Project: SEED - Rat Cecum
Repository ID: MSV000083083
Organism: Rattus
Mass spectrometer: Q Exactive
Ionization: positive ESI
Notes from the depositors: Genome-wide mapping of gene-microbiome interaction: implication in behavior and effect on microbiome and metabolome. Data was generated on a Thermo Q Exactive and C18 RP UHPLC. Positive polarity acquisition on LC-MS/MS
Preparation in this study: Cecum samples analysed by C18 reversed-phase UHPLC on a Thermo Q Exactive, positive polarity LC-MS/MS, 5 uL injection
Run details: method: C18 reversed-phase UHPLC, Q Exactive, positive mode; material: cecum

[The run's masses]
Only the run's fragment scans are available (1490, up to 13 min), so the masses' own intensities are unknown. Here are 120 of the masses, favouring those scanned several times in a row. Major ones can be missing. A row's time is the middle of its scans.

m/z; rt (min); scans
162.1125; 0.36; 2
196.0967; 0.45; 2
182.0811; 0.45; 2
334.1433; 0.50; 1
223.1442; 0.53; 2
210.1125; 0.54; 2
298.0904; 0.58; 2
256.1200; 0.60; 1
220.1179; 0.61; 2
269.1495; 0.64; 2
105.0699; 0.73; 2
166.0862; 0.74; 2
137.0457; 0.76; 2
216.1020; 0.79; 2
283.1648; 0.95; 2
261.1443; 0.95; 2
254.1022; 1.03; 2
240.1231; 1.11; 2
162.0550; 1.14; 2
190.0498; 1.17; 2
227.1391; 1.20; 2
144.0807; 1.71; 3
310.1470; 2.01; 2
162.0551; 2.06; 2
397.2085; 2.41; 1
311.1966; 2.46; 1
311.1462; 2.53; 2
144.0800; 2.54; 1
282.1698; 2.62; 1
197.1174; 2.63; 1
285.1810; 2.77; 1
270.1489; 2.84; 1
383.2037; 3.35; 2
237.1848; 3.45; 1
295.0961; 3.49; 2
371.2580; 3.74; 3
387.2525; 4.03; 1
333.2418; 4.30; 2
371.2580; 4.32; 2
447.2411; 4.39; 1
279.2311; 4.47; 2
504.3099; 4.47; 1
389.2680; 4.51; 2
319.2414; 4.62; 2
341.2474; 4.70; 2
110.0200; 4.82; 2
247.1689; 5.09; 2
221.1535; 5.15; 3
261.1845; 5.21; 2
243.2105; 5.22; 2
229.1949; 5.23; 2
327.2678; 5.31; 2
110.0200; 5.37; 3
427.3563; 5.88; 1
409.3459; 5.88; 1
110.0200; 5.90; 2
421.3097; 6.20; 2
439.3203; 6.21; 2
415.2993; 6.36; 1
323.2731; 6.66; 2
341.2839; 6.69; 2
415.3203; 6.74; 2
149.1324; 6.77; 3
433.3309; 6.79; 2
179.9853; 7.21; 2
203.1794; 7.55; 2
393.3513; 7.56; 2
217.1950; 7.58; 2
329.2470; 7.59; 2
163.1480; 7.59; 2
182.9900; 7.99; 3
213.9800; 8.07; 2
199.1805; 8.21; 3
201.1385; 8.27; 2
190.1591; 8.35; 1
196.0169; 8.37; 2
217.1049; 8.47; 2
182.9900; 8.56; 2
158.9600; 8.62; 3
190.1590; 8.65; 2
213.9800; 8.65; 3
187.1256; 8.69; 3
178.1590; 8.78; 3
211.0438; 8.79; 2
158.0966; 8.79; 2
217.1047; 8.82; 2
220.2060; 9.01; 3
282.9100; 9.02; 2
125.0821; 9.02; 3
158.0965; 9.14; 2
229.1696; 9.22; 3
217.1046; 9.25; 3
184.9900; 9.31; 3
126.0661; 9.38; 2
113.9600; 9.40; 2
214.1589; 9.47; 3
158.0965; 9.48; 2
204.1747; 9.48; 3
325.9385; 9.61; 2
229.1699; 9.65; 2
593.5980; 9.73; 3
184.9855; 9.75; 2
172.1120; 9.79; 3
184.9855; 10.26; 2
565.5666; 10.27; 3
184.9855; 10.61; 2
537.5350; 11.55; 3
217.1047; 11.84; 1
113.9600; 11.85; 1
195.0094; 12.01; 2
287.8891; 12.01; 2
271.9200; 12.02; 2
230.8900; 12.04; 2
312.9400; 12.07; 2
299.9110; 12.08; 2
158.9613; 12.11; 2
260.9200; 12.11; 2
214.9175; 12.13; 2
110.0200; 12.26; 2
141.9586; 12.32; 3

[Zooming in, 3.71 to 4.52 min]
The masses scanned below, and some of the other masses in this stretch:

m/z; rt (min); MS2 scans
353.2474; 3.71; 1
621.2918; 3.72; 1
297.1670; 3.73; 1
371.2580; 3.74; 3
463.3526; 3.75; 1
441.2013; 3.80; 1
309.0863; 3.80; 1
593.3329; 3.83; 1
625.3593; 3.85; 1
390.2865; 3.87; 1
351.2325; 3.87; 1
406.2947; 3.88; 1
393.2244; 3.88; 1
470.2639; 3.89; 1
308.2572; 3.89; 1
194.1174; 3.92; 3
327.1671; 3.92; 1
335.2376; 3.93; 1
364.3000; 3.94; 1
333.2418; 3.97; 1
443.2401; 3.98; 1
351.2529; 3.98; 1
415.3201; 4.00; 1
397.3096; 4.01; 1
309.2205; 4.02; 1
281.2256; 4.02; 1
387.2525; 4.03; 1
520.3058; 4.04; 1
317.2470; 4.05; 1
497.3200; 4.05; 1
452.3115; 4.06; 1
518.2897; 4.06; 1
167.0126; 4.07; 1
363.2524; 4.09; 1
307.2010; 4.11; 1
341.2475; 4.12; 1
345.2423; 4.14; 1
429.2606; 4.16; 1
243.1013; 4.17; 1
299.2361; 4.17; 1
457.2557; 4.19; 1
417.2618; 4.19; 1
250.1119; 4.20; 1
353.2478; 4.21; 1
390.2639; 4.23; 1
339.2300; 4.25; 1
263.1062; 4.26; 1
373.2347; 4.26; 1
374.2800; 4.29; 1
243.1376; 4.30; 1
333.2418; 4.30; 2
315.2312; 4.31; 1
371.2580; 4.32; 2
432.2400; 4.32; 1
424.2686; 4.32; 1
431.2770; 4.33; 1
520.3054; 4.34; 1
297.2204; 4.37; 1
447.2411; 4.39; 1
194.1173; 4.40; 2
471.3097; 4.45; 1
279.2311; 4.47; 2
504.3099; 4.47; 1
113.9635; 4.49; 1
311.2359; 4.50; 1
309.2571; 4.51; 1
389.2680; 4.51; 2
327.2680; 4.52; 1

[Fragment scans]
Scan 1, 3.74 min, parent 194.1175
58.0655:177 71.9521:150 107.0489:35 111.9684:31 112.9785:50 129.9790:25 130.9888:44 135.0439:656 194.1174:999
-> Likely formula C11H16NO2 ([M]+, ion C11H16NO2+).
Peaks: 194.1174: C11H16NO2+ (precursor) | 135.0439: C8H7O2+ (C3H9N lost) | 107.0489: C7H7O+ (C4H9NO lost) | 58.0655: C3H8N+
Ranked candidates for C11H16NO2 [M]+: 0.48 (4-carboxyphenyl)methyl-trimethylazanium, C[N+](C)(C)Cc1ccc(C(=O)O)cc1 | 0.03 (3-carboxyphenyl)methyl-trimethylazanium, C[N+](C)(C)Cc1cccc(C(=O)O)c1 | 0.49 other

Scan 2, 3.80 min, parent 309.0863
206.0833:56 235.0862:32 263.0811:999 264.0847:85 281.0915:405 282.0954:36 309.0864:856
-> Likely Flazin, O=C(O)c1cc2c([nH]c3ccccc32)c(-c2ccc(CO)o2)n1 (C17H12N2O4, [M+H]+).
Peaks: 309.0864: C17H13N2O4+ (precursor) | 281.0915: C16H13N2O3+ (CO lost) | 263.0811: C16H11N2O2+ (CH2O2 lost)
Ranked candidates for C17H12N2O4 [M+H]+: 0.75 Flazin, O=C(O)c1cc2c([nH]c3ccccc32)c(-c2ccc(CO)o2)n1 | 0.25 other

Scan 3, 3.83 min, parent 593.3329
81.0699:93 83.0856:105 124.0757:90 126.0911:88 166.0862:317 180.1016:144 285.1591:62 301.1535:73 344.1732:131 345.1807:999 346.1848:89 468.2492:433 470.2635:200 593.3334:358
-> Tentatively Urobilinogen, CCC1=C(C)C(Cc2[nH]c(Cc3[nH]c(CC4NC(=O)C(C)=C4CC)c(C)c3CCC(=O)O)c(CCC(=O)O)c2C)NC1=O (C33H44N4O6, [M+H]+).
Peaks: 593.3334: C33H45N4O6+ (precursor) | 470.2635: C26H36N3O5+ | 468.2492: C26H34N3O5+ | 345.1807: C19H25N2O4+ | 344.1732: C19H24N2O4+• | 301.1535: C17H21N2O3+ | 285.1591: C17H21N2O2+ | 180.1016: C10H14NO2+ | 166.0862: C9H12NO2+ | 126.0911: C7H12NO+ | 124.0757: C7H10NO+ | 83.0856: C6H11+ | 81.0699: C6H9+
Ranked candidates for C33H44N4O6 [M+H]+: 0.54 Urobilinogen, CCC1=C(C)C(Cc2[nH]c(Cc3[nH]c(CC4NC(=O)C(C)=C4CC)c(C)c3CCC(=O)O)c(CCC(=O)O)c2C)NC1=O | 0.46 other

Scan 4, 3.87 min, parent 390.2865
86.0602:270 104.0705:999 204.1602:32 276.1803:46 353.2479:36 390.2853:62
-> Fragments with one fitting formula: 104.0705 C4H10NO2+, 86.0602 C4H8NO+.

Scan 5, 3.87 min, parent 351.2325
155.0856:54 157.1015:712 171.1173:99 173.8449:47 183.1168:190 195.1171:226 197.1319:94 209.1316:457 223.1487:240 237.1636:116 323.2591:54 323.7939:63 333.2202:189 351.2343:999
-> Fragments with one fitting formula: 171.1173 C13H15+, 157.1015 C12H13+, 155.0856 C12H11+.

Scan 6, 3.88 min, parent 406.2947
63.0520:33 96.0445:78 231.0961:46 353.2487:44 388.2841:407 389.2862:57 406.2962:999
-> Likely formula C24H39NO4 ([M+H]+, ion C24H40NO4+).
Peaks: 406.2962: C24H40NO4+ (precursor) | 388.2841: C24H38NO3+ (H2O lost) | 96.0445: C5H6NO+
Ranked candidates for C24H39NO4 [M+H]+: 0.14 CC(CCC(=O)O)C1CCC2C3NC(=O)CC4CC(O)CCC4(C)C3CCC12C | 0.10 CC(CCC(=O)O)C1CCC2C3C(=NO)CC4CC(O)CCC4(C)C3CCC12C | 0.04 CC(CCC(=O)O)C1CCC2C3CCC4CC(O)CCC4(C)C3CC(=O)NC12C | 0.72 other

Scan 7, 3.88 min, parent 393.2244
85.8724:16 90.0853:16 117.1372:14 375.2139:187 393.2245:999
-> Likely formula C20H34O6 ([M+Na]+, ion C20H34NaO6+).
Peaks: 393.2245: C20H34NaO6+ (precursor) | 375.2139: C20H32NaO5+ (H2O lost)
Ranked candidates for C20H34O6 [M+Na]+: 0.27 Kalmanol, CC1(O)CC2(O)CC(O)C3(O)C(CC(O)C3(C)C)C(C)(O)C3CCC1C32 | 0.14 grayanotoxin III, CC1(O)CC23CC(O)C4(O)C(CC(O)C4(C)C)C(C)(O)C2CCC1C3O | 0.59 other

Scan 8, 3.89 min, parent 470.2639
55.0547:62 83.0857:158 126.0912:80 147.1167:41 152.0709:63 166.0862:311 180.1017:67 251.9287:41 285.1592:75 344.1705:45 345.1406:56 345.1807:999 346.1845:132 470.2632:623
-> Fragments with one fitting formula: 152.0709 C8H10NO2+, 126.0912 C7H12NO+, 83.0857 C6H11+, 55.0547 C4H7+. Formula candidates: C26H36N3O5+, score 0.30.

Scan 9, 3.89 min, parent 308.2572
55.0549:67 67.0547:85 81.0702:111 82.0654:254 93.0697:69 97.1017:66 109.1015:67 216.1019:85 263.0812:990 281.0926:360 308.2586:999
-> Fragments with one fitting formula: 109.1015 C8H13+, 93.0697 C7H9+, 82.0654 C5H8N+, 81.0702 C6H9+, 67.0547 C5H7+.

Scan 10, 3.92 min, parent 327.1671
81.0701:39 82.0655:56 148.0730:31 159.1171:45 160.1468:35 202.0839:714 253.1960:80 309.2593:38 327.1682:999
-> Ion formula probably C17H24N2NaO3+.
Peaks: 327.1682: C17H24N2NaO3+ (precursor) | 202.0839: C10H13NNaO2+ | 159.1171: C12H15+ | 148.0730: C7H11NNaO+ | 82.0655: C5H8N+ | 81.0701: C6H9+

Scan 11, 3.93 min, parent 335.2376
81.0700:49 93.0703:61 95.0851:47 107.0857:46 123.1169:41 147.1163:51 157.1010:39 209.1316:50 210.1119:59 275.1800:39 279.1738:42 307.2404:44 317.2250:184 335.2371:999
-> Ion formula C24H31O+; adduct and structure open. A better scan would help confirm this.
Peaks: 335.2371: C24H31O+ (precursor) | 279.1738: C20H23O+ (C4H8 lost) | 275.1800: C21H23+ (C3H8O lost) | 209.1316: C16H17+ | 157.1010: C12H13+ | 147.1163: C11H15+ | 123.1169: C9H15+ | 107.0857: C8H11+ | 95.0851: C7H11+ | 93.0703: C7H9+ | 81.0700: C6H9+
Ranked candidates for C24H34O3 [M+H-2H2O]+: 0.05 3-Oxo-5beta-chola-7,11-dien-24-oic Acid, CC(CCC(=O)O)C1CCC2C3=CCC4CC(=O)CCC4(C)C3C=CC21C | 0.05 CC12CCC(O)CC1=CC(O)C1C2CCC2(C)C(C3=CCCC3)C(=O)CC12 | 0.90 other

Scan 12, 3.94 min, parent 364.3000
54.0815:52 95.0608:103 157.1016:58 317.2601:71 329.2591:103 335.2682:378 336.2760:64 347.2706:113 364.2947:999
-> Fragments with one fitting formula: 157.1016 C12H13+, 95.0608 C5H7N2+.

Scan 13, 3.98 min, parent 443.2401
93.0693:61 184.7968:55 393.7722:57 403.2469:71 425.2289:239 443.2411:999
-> Ion formula C24H36NaO6+; adduct and structure open.
Peaks: 443.2411: C24H36NaO6+ (precursor) | 425.2289: C24H34NaO5+ (H2O lost) | 403.2469: C24H35O5+ (HNaO lost) | 93.0693: C7H9+

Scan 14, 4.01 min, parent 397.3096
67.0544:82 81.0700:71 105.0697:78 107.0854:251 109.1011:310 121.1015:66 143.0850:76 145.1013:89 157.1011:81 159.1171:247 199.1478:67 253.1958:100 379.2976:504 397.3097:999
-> Ion formula C27H41O2+; adduct and structure open.
Peaks: 397.3097: C27H41O2+ (precursor) | 253.1958: C19H25+ | 199.1478: C15H19+ | 159.1171: C12H15+ | 157.1011: C12H13+ | 145.1013: C11H13+ | 143.0850: C11H11+ | 121.1015: C9H13+ | 109.1011: C8H13+ | 107.0854: C8H11+ | 105.0697: C8H9+ | 81.0700: C6H9+ | 67.0544: C5H7+

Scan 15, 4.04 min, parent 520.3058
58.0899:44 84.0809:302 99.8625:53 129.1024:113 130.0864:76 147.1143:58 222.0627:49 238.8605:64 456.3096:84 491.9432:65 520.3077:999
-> Ion formula probably C27H47NNaO5S+. A better scan would help confirm this.
Peaks: 520.3077: C27H47NNaO5S+ (precursor) | 456.3096: C26H43NNaO4+ (CH4OS lost) | 130.0864: C6H12NO2+ | 84.0809: C5H10N+

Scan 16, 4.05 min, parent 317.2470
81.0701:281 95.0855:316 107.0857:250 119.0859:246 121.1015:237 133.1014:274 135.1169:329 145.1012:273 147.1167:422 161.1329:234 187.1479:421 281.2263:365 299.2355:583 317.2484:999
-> Likely formula C21H32O2 ([M+H]+, ion C21H33O2+). Class: Steroids and steroid derivatives.
Peaks: 317.2484: C21H33O2+ (precursor) | 281.2263: C21H29+ (2 H2O lost) | 187.1479: C14H19+ | 161.1329: C12H17+ | 147.1167: C11H15+ | 145.1012: C11H13+ | 135.1169: C10H15+ | 133.1014: C10H13+ | 121.1015: C9H13+ | 119.0859: C9H11+ | 107.0857: C8H11+ | 95.0855: C7H11+ | 81.0701: C6H9+
Ranked candidates: 0.23 CC(=O)C1=CCC2C3CCC4CC(O)CCC4(C)C3CCC12C as [M+H]+ | 0.05 CC(=O)C1(O)CCC2C3CCC4CC(O)CCC4(C)C3CCC21C as [M+H-H2O]+ | 0.03 3alpha,12alpha-Dihydroxy-5beta-pregnan-20-one, CC(=O)C1CCC2C3CCC4CC(O)CCC4(C)C3CC(O)C12C as [M+H-H2O]+ | 0.69 other

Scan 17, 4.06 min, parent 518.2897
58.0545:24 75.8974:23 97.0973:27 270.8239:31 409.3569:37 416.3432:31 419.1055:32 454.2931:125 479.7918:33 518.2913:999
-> Ion formula probably C27H45NNaO5S+. A better scan would help confirm this.

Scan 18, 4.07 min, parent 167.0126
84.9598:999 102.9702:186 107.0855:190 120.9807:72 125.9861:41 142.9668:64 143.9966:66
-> Likely inorganic or metal-containing ion.

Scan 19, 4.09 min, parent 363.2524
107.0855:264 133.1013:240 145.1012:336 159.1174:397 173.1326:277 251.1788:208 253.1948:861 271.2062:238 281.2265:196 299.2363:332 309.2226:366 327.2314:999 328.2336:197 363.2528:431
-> Likely formula C22H34O4 ([M+H]+, ion C22H35O4+). Class: Steroids and steroid derivatives.
Peaks: 363.2528: C22H35O4+ (precursor) | 327.2314: C22H31O2+ (2 H2O lost) | 299.2363: C21H31O+ (CH2O2 + H2O lost) | 281.2265: C21H29+ | 271.2062: C19H27O+ (C3H8O3 lost) | 253.1948: C19H25+ | 251.1788: C19H23+ | 173.1326: C13H17+ | 159.1174: C12H15+ | 145.1012: C11H13+ | 133.1013: C10H13+ | 107.0855: C8H11+
Ranked candidates: 0.12 Dinorhyocholic acid, CC(C(=O)O)C1CCC2C3C(O)C(O)C4CC(O)CCC4(C)C3CCC12C as [M+H-H2O]+ | 0.09 CC1C(=O)OC2CC3C4CCC5CC(O)C(O)CC5(C)C4CCC3(C)C21 as [M+H]+ | 0.08 CC(C(=O)O)C1CCC2C3CCC4CC(O)CCC4(C)C3C(=O)CC12C as [M+H]+ | 0.07 Dinoravicholic acid, CC(C(=O)O)C1C(O)CC2C3C(O)CC4CC(O)CCC4(C)C3CCC21C as [M+H-H2O]+ | 0.64 other

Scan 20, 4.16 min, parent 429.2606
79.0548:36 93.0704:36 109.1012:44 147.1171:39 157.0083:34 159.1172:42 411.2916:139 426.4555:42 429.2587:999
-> Ion formula probably C24H38NaO5+. A better scan would help confirm this.

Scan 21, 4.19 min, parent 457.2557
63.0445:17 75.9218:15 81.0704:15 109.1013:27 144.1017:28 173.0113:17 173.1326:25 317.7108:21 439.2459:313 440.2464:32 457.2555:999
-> Likely formula C25H38O6 ([M+Na]+, ion C25H38NaO6+).
Peaks: 457.2555: C25H38NaO6+ (precursor) | 439.2459: C25H36NaO5+ (H2O lost) | 173.1326: C13H17+ | 109.1013: C8H13+ | 81.0704: C6H9+ | 63.0445: C2H7O2+

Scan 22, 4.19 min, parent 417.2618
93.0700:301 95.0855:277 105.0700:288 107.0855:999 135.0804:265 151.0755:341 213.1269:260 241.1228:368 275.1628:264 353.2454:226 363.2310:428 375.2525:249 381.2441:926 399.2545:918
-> Ion formula C25H37O5+; adduct and structure open.
Peaks: 375.2525: C23H35O4+ (C2H2O lost) | 363.2310: C25H31O2+ (3 H2O lost) | 241.1228: C16H17O2+ | 213.1269: C15H17O+ | 151.0755: C9H11O2+ | 135.0804: C9H11O+ | 107.0855: C8H11+ | 105.0700: C8H9+ | 95.0855: C7H11+ | 93.0700: C7H9+

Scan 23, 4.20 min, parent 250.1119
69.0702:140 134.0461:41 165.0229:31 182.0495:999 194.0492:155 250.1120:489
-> Tentatively N-(3-methylbut-2-enyl)-2-methylsulfanyl-7H-purin-6-amine, CSc1nc(NCC=C(C)C)c2[nH]cnc2n1 (C11H15N5S, [M+H]+).
Peaks: 250.1120: C11H16N5S+ (precursor) | 194.0492: C7H8N5S+ (C4H8 lost) | 182.0495: C6H8N5S+ (C5H8 lost) | 134.0461: C5H4N5+ | 69.0702: C5H9+
Ranked candidates for C11H15N5S [M+H]+: 0.62 N-(3-methylbut-2-enyl)-2-methylsulfanyl-7H-purin-6-amine, CSc1nc(NCC=C(C)C)c2[nH]cnc2n1 | 0.38 other

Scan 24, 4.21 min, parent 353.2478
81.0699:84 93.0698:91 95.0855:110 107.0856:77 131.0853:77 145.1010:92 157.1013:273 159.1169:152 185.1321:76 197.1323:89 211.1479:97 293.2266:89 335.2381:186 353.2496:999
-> Precursor loses H2O to 335.2381, C2H4O2 to 293.2266. Fragments with one fitting formula: 159.1169 C12H15+, 157.1013 C12H13+, 145.1010 C11H13+, 131.0853 C10H11+, 107.0856 C8H11+, 95.0855 C7H11+, 93.0698 C7H9+, 81.0699 C6H9+.

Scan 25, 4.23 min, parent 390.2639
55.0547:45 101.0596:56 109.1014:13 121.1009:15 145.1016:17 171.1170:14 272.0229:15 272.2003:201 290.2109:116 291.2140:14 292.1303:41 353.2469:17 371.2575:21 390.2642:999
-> Ion formula C23H36NO4+; adduct and structure open. A better scan would help confirm this.
Peaks: 390.2642: C23H36NO4+ (precursor) | 290.2109: C18H28NO2+ | 272.2003: C18H26NO+ | 171.1170: C13H15+ | 145.1016: C11H13+ | 121.1009: C9H13+ | 109.1014: C8H13+ | 101.0596: C5H9O2+ | 55.0547: C4H7+

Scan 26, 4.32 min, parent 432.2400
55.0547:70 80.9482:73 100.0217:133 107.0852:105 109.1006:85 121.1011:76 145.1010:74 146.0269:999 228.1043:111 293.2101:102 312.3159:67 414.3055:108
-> Fragments with one fitting formula: 145.1010 C11H13+, 121.1011 C9H13+, 109.1006 C8H13+, 107.0852 C8H11+, 55.0547 C4H7+. Formula candidates: C21H38NO6S+, score 0.09.

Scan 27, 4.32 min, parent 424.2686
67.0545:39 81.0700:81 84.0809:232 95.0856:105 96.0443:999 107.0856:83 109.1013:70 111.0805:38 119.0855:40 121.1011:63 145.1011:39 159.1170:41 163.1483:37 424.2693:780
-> Ion formula probably C23H38NO6+.
Peaks: 424.2693: C23H38NO6+ (precursor) | 159.1170: C12H15+ | 121.1011: C9H13+ | 109.1013: C8H13+ | 107.0856: C8H11+ | 96.0443: C5H6NO+ | 95.0856: C7H11+ | 84.0809: C5H10N+ | 81.0700: C6H9+

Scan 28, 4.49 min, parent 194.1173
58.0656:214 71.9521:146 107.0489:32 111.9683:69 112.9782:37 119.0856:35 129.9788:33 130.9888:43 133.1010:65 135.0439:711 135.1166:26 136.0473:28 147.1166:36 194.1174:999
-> Likely formula C11H16NO2 ([M]+, ion C11H16NO2+).
Peaks: 194.1174: C11H16NO2+ (precursor) | 135.0439: C8H7O2+ (C3H9N lost) | 133.1010: C10H13+ (CH3NO2 lost) | 119.0856: C9H11+ (C2H5NO2 lost) | 107.0489: C7H7O+ (C4H9NO lost) | 58.0656: C3H8N+
Ranked candidates for C11H16NO2 [M]+: 0.48 (4-carboxyphenyl)methyl-trimethylazanium, C[N+](C)(C)Cc1ccc(C(=O)O)cc1 | 0.03 (3-carboxyphenyl)methyl-trimethylazanium, C[N+](C)(C)Cc1cccc(C(=O)O)c1 | 0.49 other

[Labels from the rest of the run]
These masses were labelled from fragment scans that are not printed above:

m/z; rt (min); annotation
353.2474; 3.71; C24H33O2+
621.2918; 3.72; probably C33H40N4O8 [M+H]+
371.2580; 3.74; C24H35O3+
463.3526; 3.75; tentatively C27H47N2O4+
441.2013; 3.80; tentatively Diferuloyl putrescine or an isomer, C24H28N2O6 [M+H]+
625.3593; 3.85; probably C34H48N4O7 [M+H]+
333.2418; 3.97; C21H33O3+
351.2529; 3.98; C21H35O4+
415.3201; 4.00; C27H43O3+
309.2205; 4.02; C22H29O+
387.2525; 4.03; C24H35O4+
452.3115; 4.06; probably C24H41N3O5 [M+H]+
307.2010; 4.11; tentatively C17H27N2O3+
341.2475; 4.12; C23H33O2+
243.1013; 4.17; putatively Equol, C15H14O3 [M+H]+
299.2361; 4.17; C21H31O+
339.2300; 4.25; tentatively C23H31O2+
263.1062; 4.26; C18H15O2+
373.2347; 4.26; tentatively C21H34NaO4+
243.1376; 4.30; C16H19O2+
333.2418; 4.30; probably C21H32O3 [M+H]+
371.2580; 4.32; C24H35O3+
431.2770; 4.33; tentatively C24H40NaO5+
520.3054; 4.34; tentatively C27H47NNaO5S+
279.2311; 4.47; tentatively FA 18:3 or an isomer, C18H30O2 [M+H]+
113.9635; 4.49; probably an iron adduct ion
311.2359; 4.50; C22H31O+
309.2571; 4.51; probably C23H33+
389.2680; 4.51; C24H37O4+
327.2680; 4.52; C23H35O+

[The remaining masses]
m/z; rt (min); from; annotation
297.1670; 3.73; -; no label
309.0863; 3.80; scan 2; likely Flazin, C17H12N2O4 [M+H]+
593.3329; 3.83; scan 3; tentatively Urobilinogen, C33H44N4O6 [M+H]+
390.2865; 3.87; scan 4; no label
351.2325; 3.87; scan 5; no label
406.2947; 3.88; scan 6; probably C24H39NO4 [M+H]+
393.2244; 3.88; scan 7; probably C20H34O6 [M+Na]+
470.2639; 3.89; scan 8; no label
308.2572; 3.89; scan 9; no label
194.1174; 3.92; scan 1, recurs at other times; probably C11H16NO2 [M]+ (perhaps background, or a peak's tail)
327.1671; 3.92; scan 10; tentatively C17H24N2NaO3+
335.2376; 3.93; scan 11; probably C24H31O+
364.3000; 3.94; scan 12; no label
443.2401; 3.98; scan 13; C24H36NaO6+
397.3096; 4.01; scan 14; C27H41O2+
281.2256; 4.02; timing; probably [M+H-2H2O]+ of the molecule that gives 317.2470 (C21H32O2)
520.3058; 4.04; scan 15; tentatively C27H47NNaO5S+
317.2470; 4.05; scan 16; probably C21H32O2 [M+H]+
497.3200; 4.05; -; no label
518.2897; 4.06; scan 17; tentatively C27H45NNaO5S+
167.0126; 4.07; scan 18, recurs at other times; probably an inorganic or metal-containing ion (perhaps background, or a peak's tail)
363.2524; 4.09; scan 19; probably C22H34O4 [M+H]+
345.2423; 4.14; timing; probably [M+H-H2O]+ of the molecule that gives 363.2524 (C22H34O4)
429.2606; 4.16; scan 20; tentatively C24H38NaO5+
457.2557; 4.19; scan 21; probably C25H38O6 [M+Na]+
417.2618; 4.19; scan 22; C25H37O5+
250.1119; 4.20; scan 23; tentatively N-(3-methylbut-2-enyl)-2-methylsulfanyl-7H-purin-6-amine, C11H15N5S [M+H]+
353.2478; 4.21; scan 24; no label
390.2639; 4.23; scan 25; probably C23H36NO4+
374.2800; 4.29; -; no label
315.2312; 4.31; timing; probably [M+H-H2O]+ of the molecule that gives 333.2418 (C21H32O3)
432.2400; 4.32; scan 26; no label
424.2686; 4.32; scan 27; tentatively C23H38NO6+
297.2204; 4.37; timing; probably [M+H-2H2O]+ of the molecule that gives 333.2418 (C21H32O3)
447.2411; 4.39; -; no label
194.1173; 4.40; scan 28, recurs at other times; probably C11H16NO2 [M]+ (perhaps background, or a peak's tail)
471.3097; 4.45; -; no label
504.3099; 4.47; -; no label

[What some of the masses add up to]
- At 4.05 min, 2 masses probably come from one molecule, C21H32O2: 317.2470 [M+H]+ and 281.2256 [M+H-2H2O]+.
- At 4.09 min, 2 masses probably come from one molecule, C22H34O4: 363.2524 [M+H]+ and 345.2423 [M+H-H2O]+.
- At 4.30 min, 3 masses probably come from one molecule, C21H32O3: 333.2418 [M+H]+, 315.2312 [M+H-H2O]+ and 297.2204 [M+H-2H2O]+.